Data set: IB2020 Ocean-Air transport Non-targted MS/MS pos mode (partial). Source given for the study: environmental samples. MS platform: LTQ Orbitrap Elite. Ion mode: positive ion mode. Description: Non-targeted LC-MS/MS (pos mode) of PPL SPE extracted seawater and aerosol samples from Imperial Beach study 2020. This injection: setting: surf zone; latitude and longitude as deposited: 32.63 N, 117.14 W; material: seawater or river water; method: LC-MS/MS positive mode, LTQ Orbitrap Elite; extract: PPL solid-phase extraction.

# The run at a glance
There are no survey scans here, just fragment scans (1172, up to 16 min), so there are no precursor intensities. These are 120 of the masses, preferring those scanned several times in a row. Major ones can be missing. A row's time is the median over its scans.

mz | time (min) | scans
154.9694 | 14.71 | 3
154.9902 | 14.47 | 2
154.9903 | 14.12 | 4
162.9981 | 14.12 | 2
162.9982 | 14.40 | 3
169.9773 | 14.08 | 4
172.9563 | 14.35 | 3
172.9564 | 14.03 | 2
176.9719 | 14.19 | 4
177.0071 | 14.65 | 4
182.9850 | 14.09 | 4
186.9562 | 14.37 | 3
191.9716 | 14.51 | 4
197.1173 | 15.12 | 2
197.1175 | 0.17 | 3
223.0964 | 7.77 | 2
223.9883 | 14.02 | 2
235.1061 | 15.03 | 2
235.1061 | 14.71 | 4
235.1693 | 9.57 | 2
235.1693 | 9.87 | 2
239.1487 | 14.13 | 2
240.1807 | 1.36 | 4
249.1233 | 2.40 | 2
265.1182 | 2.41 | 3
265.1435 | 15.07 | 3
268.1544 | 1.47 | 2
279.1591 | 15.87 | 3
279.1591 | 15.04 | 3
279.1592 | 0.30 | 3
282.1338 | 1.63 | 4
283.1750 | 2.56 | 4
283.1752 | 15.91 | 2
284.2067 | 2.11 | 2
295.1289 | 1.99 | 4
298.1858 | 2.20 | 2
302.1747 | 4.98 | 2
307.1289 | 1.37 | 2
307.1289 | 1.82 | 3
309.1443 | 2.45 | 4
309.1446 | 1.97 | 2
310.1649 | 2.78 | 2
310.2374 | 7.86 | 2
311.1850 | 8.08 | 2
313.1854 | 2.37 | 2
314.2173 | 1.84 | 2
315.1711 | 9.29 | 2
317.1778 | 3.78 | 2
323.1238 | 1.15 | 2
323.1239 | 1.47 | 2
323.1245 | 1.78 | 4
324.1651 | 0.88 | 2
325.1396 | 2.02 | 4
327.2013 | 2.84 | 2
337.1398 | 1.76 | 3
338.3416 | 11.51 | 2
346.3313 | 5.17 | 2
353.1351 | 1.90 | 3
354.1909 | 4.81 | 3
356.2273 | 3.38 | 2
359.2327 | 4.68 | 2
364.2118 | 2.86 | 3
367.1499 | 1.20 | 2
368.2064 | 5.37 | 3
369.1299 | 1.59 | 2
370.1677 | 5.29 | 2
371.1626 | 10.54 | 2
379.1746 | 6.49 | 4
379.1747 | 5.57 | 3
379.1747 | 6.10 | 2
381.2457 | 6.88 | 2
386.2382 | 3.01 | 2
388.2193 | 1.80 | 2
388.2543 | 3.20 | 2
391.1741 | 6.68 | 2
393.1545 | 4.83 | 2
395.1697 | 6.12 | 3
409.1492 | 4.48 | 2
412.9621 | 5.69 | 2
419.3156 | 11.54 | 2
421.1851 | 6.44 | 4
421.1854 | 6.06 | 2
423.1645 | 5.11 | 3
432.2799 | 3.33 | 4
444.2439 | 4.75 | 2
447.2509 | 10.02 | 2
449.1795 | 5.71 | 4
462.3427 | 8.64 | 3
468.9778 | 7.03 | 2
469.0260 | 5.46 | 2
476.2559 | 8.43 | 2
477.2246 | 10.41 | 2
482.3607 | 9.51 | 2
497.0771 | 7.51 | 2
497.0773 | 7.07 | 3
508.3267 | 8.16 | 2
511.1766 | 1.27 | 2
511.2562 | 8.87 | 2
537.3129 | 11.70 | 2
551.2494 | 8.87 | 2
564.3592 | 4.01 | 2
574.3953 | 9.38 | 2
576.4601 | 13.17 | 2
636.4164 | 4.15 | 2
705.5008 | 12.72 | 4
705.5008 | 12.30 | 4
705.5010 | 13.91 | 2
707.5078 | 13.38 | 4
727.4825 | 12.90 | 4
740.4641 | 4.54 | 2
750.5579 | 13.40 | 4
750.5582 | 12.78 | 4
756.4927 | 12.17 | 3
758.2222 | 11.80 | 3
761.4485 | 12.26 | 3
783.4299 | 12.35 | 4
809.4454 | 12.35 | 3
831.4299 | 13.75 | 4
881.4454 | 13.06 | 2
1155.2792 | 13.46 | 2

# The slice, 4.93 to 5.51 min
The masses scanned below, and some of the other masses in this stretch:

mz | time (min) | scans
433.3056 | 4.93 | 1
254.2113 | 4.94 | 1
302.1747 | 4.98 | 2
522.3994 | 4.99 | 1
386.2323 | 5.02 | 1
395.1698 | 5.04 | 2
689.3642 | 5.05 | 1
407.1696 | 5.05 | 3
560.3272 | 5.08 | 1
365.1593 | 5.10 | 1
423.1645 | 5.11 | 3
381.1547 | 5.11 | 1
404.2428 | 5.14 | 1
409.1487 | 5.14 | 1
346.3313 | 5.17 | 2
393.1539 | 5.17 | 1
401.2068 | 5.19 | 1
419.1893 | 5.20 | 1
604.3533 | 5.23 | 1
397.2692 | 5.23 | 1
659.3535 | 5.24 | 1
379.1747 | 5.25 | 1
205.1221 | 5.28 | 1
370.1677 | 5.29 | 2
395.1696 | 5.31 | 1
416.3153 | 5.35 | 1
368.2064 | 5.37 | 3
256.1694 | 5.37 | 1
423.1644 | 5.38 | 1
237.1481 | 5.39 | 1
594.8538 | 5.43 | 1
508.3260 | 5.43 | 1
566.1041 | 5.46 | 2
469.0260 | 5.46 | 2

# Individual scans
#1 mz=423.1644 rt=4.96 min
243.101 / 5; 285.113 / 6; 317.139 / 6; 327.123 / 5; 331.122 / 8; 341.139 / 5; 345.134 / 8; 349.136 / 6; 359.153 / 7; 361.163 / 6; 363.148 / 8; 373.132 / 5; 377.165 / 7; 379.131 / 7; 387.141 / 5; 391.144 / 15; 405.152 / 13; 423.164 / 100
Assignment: The ion is C21H27O9+. This scan alone may not settle the call.

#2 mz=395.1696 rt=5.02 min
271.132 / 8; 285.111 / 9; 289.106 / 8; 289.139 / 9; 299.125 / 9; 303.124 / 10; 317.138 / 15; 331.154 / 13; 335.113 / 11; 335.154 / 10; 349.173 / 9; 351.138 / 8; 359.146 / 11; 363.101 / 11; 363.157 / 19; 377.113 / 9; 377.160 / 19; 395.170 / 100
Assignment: Likely formula C20H26O8 ([M+H]+, ion C20H27O8+).

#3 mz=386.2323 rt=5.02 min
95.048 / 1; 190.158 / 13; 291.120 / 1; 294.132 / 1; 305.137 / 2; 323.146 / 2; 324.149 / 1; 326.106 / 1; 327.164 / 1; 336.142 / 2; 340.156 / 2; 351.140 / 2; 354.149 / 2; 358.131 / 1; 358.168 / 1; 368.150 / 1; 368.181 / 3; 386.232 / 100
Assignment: Tentative composition C23H32NO4+.

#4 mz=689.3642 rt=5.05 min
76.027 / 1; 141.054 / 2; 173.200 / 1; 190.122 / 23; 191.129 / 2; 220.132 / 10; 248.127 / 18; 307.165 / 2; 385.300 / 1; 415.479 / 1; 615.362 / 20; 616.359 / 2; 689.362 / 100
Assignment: Formula candidates: C36H53N2O11+, score 0.18. Losses from the precursor: C2H2O3 to 615.362. By mass alone: 141.054 C7H9O3+.

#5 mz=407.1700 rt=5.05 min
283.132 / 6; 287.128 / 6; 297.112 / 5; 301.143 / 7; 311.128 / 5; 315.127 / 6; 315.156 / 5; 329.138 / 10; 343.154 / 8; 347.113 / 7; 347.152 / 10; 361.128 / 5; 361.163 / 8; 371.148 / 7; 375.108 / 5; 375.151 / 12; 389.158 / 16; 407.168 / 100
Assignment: Likely formula C21H26O8 ([M+H]+, ion C21H27O8+). Confidence 0.87.
Fragment ions:
m/z 283.132 C18H19O3+
m/z 287.128 C17H19O4+
m/z 297.112 C18H17O4+
m/z 301.143 C18H21O4+
m/z 311.128 C19H19O4+
m/z 343.154 C20H23O5+
m/z 361.128 C19H21O7+
m/z 361.163 C20H25O6+
m/z 371.148 C21H23O6+
m/z 389.158 C21H25O7+
m/z 407.168 C21H27O8+ (precursor)

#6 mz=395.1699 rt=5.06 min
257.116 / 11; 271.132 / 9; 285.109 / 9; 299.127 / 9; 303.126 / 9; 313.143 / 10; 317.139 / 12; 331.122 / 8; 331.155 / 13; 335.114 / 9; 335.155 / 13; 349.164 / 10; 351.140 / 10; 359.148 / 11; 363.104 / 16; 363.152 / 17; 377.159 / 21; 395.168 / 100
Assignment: Likely formula C20H26O8 ([M+H]+, ion C20H27O8+).

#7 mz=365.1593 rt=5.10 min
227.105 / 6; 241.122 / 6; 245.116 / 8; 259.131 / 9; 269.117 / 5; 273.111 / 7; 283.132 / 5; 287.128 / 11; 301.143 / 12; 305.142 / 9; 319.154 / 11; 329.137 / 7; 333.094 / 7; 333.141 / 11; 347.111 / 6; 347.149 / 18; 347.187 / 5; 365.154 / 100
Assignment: Losses from the precursor: H2O to 347.149, 2 H2O to 329.137, CH2O2 + H2O to 301.143.

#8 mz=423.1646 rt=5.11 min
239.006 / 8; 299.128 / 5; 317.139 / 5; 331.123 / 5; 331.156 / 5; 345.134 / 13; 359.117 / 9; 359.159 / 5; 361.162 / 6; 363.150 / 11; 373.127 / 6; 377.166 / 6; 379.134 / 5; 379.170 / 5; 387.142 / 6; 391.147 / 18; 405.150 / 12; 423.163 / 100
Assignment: Tentative composition C21H27O9+.

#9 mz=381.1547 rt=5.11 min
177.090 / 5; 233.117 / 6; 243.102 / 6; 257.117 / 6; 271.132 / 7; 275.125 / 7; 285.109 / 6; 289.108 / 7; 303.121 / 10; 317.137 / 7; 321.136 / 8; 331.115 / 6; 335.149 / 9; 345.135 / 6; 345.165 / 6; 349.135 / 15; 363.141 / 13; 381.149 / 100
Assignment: Losses from the precursor: CH2O2 to 335.149, CH2O2 + H2O to 317.137.

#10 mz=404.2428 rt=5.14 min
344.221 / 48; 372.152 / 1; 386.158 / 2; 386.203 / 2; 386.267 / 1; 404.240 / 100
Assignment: The ion is C23H34NO5+. This scan alone may not settle the call. Confidence 0.97.
Fragment ions:
m/z 344.221 C21H30NO3+
m/z 404.240 C23H34NO5+ (precursor)

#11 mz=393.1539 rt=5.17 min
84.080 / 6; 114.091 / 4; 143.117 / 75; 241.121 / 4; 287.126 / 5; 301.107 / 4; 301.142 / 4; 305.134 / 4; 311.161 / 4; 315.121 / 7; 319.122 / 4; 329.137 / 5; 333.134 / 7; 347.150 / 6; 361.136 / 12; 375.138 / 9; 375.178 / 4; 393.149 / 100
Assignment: By mass alone: 143.117 C7H15N2O+, 114.091 C6H12NO+, 84.080 C5H10N+.

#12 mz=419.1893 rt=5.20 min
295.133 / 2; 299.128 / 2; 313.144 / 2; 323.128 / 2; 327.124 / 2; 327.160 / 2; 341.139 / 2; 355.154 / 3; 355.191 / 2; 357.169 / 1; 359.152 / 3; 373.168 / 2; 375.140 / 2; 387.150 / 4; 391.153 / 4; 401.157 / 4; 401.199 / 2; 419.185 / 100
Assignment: Tentative composition C17H32NaO10+. This ion alone may not settle the call.

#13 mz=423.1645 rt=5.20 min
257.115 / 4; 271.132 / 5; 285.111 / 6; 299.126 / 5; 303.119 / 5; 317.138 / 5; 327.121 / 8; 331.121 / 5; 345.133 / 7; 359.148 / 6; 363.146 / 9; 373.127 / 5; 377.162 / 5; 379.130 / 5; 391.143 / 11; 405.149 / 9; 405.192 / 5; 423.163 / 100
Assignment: Tentative composition C21H27O9+. Confidence 0.90.
Fragment ions:
m/z 257.115 C16H17O3+
m/z 271.132 C17H19O3+
m/z 285.111 C17H17O4+
m/z 299.126 C18H19O4+
m/z 317.138 C18H21O5+
m/z 327.121 C19H19O5+
m/z 345.133 C19H21O6+
m/z 359.148 C20H23O6+
m/z 373.127 C20H21O7+
m/z 423.163 C21H27O9+ (precursor)

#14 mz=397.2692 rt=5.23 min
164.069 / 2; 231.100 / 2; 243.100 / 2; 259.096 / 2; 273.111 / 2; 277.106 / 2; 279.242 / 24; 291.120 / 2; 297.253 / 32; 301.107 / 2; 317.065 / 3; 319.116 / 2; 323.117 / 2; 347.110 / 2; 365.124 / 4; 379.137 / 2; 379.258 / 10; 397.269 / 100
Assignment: Formula candidates: C21H37N2O5+, score 0.79. The first would be C21H36N2O5 as [M+H]+. Assuming C21H37N2O5+: fragments: 379.258 C21H35N2O4+, 297.253 C17H33N2O2+, 279.242 C17H31N2O+, 164.069 C9H10NO2+. Losses from the precursor: H2O to 379.258.

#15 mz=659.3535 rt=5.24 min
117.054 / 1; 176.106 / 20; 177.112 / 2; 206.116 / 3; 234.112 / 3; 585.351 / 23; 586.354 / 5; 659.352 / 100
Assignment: Losses from the precursor: C2H2O3 to 585.351. By mass alone: 117.054 C5H9O3+.

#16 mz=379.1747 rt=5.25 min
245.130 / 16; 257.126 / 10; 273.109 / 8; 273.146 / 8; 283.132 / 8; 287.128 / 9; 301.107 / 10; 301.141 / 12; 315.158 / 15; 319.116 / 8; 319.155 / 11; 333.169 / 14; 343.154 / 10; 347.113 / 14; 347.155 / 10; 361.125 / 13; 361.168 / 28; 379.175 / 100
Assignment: Likely formula C20H26O7 ([M+H]+, ion C20H27O7+).

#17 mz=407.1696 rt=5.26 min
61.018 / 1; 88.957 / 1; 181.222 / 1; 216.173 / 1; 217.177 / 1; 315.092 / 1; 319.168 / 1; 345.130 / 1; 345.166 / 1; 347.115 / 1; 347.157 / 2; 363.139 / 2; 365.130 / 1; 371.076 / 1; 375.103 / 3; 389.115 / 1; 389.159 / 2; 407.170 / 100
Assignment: The ion is C21H27O8+. This scan alone may not settle the call.

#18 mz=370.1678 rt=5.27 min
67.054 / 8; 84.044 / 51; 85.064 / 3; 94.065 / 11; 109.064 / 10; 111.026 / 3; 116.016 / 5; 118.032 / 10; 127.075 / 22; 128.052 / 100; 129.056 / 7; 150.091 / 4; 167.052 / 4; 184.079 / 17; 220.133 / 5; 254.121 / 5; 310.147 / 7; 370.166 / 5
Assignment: Likely formula C18H27NO5S ([M+H]+, ion C18H28NO5S+). Confidence 0.84.
Fragment ions:
m/z 67.054 C5H7+
m/z 84.044 C4H6NO+
m/z 94.065 C6H8N+
m/z 109.064 C7H9O+
m/z 116.016 C4H6NOS+
m/z 118.032 C4H8NOS+
m/z 127.075 C7H11O2+
m/z 128.052 C6H10NS+
m/z 167.052 C9H11OS+
m/z 184.079 C9H14NOS+
m/z 220.133 C13H18NO2+
m/z 254.121 C13H20NO2S+
m/z 310.147 C16H24NO3S+
m/z 370.166 C18H28NO5S+ (precursor)

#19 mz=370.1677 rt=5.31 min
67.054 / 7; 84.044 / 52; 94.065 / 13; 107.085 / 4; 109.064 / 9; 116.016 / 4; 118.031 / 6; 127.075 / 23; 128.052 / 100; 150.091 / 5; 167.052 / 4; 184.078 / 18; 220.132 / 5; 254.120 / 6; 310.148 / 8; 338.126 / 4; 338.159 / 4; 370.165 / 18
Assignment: Likely formula C18H27NO5S ([M+H]+, ion C18H28NO5S+). Confidence 0.83.
Fragment ions:
m/z 67.054 C5H7+
m/z 84.044 C4H6NO+
m/z 94.065 C6H8N+
m/z 109.064 C7H9O+
m/z 116.016 C4H6NOS+
m/z 118.031 C4H8NOS+
m/z 127.075 C7H11O2+
m/z 128.052 C6H10NS+
m/z 150.091 C9H12NO+
m/z 184.078 C9H14NOS+
m/z 220.132 C13H18NO2+
m/z 254.120 C13H20NO2S+
m/z 370.165 C18H28NO5S+ (precursor)

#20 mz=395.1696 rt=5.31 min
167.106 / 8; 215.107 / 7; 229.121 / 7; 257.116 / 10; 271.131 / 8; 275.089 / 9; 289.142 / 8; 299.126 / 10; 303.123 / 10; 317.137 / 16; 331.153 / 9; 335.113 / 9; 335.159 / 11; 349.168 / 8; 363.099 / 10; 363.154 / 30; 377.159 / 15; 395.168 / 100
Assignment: Likely formula C20H26O8 ([M+H]+, ion C20H27O8+).

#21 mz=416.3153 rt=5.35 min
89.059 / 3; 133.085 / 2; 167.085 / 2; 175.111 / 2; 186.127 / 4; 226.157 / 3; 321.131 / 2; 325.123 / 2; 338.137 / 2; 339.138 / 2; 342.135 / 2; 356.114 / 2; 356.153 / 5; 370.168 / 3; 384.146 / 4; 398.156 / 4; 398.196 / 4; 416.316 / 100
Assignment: Tentative composition C26H42NO3+.

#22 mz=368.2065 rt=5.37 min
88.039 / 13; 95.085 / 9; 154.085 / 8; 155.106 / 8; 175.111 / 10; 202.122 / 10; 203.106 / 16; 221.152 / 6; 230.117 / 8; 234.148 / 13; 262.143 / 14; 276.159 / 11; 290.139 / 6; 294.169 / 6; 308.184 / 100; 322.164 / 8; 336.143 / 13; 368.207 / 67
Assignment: Likely formula C19H29NO6 ([M+H]+, ion C19H30NO6+). Confidence 0.75.
Fragment ions:
m/z 88.039 C3H6NO2+
m/z 95.085 C7H11+
m/z 154.085 C8H12NO2+
m/z 155.106 C9H15O2+
m/z 175.111 C12H15O+
m/z 202.122 C13H16NO+
m/z 203.106 C13H15O2+
m/z 221.152 C14H21O2+
m/z 234.148 C14H20NO2+
m/z 262.143 C15H20NO3+
m/z 276.159 C16H22NO3+
m/z 294.169 C16H24NO4+
m/z 308.184 C17H26NO4+
m/z 322.164 C17H24NO5+
m/z 368.207 C19H30NO6+ (precursor)

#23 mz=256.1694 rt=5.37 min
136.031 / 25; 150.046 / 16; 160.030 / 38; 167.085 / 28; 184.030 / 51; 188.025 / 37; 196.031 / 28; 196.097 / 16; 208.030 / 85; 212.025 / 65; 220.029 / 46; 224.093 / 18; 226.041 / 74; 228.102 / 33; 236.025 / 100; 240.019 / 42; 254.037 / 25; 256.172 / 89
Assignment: Tentative composition C17H22NO+.

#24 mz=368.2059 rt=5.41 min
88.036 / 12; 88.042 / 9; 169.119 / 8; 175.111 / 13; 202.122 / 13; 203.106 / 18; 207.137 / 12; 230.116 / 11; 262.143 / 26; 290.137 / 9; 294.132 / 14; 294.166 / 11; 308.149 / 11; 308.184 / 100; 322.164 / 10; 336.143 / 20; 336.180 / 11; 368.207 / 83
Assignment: Likely formula C19H29NO6 ([M+H]+, ion C19H30NO6+). Confidence 0.73.
Fragment ions:
m/z 175.111 C12H15O+
m/z 202.122 C13H16NO+
m/z 203.106 C13H15O2+
m/z 207.137 C13H19O2+
m/z 262.143 C15H20NO3+
m/z 290.137 C16H20NO4+
m/z 294.132 C15H20NO5+
m/z 308.149 C16H22NO5+
m/z 308.184 C17H26NO4+
m/z 322.164 C17H24NO5+
m/z 336.180 C18H26NO5+
m/z 368.207 C19H30NO6+ (precursor)

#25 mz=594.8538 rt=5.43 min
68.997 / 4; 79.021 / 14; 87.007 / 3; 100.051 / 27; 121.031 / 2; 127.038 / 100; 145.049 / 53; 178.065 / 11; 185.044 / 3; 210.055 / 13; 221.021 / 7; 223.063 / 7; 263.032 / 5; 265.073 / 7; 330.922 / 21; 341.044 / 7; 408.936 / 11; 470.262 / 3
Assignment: By mass alone: 145.049 C6H9O4+, 127.038 C6H7O3+.

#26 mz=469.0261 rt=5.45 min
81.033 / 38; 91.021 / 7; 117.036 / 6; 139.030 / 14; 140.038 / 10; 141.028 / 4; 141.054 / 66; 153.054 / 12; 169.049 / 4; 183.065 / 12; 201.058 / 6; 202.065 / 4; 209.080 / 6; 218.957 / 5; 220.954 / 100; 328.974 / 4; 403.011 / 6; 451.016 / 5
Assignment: By mass alone: 153.054 C8H9O3+, 141.054 C7H9O3+, 81.033 C5H5O+.

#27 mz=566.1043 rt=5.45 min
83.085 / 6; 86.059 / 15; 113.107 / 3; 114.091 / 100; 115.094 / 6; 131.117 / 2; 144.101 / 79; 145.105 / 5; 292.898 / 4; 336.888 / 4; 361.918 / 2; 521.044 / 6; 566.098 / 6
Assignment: By mass alone: 144.101 C7H14NO2+, 114.091 C6H12NO+, 86.059 C4H8NO+, 83.085 C6H11+.

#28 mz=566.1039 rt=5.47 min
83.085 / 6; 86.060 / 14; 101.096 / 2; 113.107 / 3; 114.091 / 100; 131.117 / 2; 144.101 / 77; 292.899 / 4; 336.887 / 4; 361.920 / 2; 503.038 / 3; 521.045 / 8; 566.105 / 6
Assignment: By mass alone: 144.101 C7H14NO2+, 114.091 C6H12NO+, 86.060 C4H8NO+, 83.085 C6H11+.

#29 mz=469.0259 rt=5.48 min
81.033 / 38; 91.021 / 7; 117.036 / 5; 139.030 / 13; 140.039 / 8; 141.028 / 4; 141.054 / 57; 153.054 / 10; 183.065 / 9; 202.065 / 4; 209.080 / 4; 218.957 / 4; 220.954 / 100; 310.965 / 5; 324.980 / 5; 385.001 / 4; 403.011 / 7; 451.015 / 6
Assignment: By mass alone: 153.054 C8H9O3+, 141.054 C7H9O3+, 81.033 C5H5O+.

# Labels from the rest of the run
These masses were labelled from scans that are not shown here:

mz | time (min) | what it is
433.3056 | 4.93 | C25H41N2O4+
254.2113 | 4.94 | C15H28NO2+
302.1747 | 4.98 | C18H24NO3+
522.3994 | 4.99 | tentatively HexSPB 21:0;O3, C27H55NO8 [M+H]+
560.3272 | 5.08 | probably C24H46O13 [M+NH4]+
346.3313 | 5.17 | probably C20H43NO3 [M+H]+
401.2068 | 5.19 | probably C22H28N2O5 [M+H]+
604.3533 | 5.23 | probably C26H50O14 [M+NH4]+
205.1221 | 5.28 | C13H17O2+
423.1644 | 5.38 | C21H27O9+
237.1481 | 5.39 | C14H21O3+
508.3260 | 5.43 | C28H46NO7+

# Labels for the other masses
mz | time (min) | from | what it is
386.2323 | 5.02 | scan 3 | tentatively C23H32NO4+
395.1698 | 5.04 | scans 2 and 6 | probably C20H26O8 [M+H]+
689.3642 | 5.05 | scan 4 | no label
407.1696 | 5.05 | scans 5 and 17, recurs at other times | probably C21H26O8 [M+H]+ (perhaps background, or a peak's tail)
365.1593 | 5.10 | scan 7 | no label
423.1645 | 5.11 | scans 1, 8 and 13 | probably C21H27O9+
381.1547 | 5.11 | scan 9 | no label
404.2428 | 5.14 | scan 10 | probably C23H34NO5+
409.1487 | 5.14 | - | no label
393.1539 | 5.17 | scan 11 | no label
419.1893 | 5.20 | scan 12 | tentatively C17H32NaO10+
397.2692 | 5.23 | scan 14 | no label
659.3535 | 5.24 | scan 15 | no label
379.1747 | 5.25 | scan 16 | probably C20H26O7 [M+H]+
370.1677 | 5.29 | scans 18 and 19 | probably C18H27NO5S [M+H]+
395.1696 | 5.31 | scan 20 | probably C20H26O8 [M+H]+
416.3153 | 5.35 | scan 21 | tentatively C26H42NO3+
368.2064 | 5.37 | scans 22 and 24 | probably C19H29NO6 [M+H]+
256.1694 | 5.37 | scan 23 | tentatively C17H22NO+
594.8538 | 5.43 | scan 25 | no label
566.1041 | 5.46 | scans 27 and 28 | no label
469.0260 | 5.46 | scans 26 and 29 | no label